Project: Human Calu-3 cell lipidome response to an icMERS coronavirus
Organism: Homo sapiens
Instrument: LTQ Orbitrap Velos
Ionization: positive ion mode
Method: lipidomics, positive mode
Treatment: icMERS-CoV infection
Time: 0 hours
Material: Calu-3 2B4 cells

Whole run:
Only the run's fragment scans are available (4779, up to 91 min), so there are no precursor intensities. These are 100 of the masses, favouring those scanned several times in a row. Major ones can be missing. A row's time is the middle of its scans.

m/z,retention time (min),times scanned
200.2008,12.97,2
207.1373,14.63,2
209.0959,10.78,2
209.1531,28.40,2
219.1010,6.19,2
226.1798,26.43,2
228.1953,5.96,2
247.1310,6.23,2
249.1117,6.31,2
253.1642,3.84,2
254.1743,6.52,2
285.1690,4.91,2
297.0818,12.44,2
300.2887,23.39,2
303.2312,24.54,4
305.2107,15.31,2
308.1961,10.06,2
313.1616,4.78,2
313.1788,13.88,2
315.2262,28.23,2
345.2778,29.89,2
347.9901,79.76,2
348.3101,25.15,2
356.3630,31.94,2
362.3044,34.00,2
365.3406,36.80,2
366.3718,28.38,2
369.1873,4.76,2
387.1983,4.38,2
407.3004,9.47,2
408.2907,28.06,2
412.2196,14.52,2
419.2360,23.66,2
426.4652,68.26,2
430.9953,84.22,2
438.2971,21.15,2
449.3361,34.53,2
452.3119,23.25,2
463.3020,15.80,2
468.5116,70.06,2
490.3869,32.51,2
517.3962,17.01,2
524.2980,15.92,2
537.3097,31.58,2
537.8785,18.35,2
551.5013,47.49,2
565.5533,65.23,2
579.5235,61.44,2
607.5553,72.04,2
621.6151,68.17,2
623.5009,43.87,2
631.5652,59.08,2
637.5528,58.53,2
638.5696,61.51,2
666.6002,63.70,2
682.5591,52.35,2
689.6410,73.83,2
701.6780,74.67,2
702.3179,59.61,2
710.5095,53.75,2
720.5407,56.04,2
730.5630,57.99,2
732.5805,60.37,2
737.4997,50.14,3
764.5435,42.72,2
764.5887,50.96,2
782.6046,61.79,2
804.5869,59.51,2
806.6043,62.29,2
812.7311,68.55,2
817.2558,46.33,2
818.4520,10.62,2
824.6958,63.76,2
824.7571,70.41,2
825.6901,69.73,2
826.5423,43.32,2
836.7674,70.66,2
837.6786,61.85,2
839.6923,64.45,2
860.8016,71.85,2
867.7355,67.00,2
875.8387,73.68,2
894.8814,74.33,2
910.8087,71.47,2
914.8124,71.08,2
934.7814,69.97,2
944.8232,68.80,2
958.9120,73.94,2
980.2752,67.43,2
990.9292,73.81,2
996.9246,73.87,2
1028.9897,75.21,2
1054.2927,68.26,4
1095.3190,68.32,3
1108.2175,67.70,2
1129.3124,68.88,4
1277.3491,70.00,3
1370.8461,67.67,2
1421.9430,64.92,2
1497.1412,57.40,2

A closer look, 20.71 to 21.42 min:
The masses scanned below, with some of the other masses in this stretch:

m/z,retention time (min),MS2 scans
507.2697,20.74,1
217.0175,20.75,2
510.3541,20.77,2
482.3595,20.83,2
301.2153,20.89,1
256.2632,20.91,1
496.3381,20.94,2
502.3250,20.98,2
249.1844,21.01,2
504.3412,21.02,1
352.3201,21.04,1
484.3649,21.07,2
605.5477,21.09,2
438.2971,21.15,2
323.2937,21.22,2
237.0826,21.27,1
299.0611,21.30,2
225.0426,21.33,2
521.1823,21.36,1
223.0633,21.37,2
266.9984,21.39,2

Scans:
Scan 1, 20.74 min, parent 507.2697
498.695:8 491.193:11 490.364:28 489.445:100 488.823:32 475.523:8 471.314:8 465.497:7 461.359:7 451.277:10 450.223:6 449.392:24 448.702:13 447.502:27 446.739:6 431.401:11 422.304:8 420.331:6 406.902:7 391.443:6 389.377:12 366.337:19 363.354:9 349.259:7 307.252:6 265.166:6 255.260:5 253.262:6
Ion formula probably C29H40NaO6+. Another ion of the same compound would help confirm this.

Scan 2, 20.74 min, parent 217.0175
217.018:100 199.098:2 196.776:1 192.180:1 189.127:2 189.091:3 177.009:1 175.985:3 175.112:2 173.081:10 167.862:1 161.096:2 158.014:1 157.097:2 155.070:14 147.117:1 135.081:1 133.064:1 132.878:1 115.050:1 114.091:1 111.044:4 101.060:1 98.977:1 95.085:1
By mass alone: 111.044 C6H7O2+. Formula: undetermined. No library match.

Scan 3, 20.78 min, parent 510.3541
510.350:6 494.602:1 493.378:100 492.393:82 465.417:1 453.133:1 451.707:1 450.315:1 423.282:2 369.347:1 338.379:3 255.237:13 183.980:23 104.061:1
Ion formula probably C25H53NO7P+. Some main peaks are unassigned, so the spectrum may be mixed.

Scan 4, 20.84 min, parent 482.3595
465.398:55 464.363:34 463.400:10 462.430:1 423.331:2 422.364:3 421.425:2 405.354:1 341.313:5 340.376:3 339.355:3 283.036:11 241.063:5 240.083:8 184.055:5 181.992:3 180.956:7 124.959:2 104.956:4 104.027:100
Probably LPC O-16:0, C24H52NO6P, as [M+H]+. A better scan would help confirm this.

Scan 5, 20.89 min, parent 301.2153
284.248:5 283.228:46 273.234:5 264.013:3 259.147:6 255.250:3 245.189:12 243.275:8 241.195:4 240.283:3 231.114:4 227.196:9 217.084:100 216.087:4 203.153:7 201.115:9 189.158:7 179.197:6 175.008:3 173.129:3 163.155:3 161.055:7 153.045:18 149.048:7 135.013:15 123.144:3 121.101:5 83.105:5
The ion is C20H29O2+. A better scan would help confirm this. Some main peaks are unassigned, so the spectrum may be mixed.

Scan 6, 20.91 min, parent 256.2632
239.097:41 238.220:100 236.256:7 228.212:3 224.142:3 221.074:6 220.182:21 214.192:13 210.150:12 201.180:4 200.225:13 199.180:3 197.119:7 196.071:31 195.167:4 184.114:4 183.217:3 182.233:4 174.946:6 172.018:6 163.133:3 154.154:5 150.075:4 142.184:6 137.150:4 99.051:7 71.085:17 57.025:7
Ion formula probably C16H34NO+. A better scan would help confirm this. Some main peaks are unassigned, so the spectrum may be mixed.

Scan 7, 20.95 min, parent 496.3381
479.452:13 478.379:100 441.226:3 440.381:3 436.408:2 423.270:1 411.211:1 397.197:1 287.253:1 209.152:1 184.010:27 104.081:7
The ion is C24H51NO7P+. A better scan would help confirm this. Some main peaks are unassigned, so the spectrum may be mixed.

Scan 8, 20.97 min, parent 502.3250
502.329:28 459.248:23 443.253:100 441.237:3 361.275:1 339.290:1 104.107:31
Probably LPC O-16:1, C24H50NO6P, as [M+Na]+.
Peak assignments: 104.107 = C5H14NO+ | 443.253 = C21H41NaO6P+ (C3H9N lost) | 502.329 = C24H50NNaO6P+ precursor

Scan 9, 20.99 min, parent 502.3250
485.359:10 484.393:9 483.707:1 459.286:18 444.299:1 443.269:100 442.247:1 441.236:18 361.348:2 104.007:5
The ion is C24H50NNaO6P+. A better scan would help confirm this. Some main peaks are unassigned, so the spectrum may be mixed.

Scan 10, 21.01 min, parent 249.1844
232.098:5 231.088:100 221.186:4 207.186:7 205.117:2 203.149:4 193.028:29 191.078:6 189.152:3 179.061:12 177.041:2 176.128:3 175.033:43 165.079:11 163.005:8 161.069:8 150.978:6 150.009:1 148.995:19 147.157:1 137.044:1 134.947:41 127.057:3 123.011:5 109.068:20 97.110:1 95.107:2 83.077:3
The ion is C16H25O2+. A better scan would help confirm this. Some main peaks are unassigned, so the spectrum may be mixed.

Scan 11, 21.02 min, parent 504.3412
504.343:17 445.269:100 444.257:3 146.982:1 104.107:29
Tentatively the lipid LPC O-16:0 (C24H52NO6P, [M+Na]+).
Peak assignments: 104.107 = C5H14NO+ | 445.269 = C21H43NaO6P+ (C3H9N lost) | 504.343 = C24H52NNaO6P+ precursor

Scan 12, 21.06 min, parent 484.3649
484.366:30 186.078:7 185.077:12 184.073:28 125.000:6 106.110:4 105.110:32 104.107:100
Probably LPC O-16:0, C24H52NO6P, as [M+H]+. The selected precursor is its M+2 isotope peak.

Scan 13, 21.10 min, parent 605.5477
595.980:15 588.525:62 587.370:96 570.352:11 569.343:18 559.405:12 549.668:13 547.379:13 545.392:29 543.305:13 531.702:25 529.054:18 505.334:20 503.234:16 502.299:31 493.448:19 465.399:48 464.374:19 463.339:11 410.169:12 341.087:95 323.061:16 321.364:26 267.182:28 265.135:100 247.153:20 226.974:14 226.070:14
The ion is C39H73O4+. A better scan would help confirm this.

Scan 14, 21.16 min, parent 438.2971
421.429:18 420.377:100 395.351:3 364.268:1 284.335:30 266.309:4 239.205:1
The ion is C21H45NO6P+. A better scan would help confirm this. Some main peaks are unassigned, so the spectrum may be mixed.

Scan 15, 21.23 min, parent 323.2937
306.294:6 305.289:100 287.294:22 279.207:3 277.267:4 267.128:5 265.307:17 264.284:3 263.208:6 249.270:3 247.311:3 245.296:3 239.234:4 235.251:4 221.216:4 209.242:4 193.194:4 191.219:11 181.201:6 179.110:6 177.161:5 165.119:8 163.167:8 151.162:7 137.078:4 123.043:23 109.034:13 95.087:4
Ion formula probably C21H39O2+. Some main peaks are unassigned, so the spectrum may be mixed.

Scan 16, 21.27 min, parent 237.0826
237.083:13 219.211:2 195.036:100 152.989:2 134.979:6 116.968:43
Likely inorganic or metal-containing ion.

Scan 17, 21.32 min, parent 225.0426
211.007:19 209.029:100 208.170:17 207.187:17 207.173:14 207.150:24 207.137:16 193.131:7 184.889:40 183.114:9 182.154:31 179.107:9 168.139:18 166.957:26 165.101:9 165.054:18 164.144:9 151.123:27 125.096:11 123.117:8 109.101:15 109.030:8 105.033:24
Formula: undetermined. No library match.

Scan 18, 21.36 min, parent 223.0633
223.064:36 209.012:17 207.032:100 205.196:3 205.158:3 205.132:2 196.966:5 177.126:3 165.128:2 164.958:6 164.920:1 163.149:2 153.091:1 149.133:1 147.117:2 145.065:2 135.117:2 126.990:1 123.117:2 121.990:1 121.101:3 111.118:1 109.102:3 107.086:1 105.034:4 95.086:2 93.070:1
Likely siloxane background ion.

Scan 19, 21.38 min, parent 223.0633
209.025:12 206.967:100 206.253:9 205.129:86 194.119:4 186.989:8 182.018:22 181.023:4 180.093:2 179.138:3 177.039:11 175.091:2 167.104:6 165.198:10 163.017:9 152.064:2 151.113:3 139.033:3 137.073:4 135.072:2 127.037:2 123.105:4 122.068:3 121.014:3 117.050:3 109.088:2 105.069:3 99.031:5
Likely siloxane background ion. A better scan would help confirm this.

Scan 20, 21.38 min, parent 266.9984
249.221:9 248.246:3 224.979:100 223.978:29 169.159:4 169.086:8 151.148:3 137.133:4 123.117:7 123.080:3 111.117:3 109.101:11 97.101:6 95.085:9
Formula: undetermined. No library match.

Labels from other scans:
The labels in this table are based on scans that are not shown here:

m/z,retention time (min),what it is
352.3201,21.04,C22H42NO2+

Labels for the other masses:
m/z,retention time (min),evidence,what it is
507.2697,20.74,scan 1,tentatively C29H40NaO6+
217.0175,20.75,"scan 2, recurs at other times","not assigned (perhaps background, or a peak's tail)"
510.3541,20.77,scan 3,tentatively C25H53NO7P+ (the spectrum may be mixed)
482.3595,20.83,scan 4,"likely LPC O-16:0, C24H52NO6P [M+H]+"
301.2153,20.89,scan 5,probably C20H29O2+ (the spectrum may be mixed)
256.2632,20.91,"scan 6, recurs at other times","tentatively C16H34NO+ (the spectrum may be mixed) (perhaps background, or a peak's tail)"
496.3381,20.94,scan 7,probably C24H51NO7P+ (the spectrum may be mixed)
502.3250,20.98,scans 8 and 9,"likely LPC O-16:1, C24H50NO6P [M+Na]+"
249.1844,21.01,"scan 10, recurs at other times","probably C16H25O2+ (the spectrum may be mixed) (perhaps background, or a peak's tail)"
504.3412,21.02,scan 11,"tentatively LPC O-16:0, C24H52NO6P [M+Na]+"
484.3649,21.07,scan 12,perhaps an isotope peak of C24H53NO6P+
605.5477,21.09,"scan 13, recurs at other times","probably C39H73O4+ (perhaps background, or a peak's tail)"
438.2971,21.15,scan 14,probably C21H45NO6P+ (the spectrum may be mixed)
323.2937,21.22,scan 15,tentatively C21H39O2+ (the spectrum may be mixed)
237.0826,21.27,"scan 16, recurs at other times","probably an inorganic or metal-containing ion (perhaps background, or a peak's tail)"
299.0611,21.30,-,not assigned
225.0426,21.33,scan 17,not assigned
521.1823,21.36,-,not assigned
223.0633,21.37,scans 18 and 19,probably a siloxane background ion
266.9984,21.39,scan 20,not assigned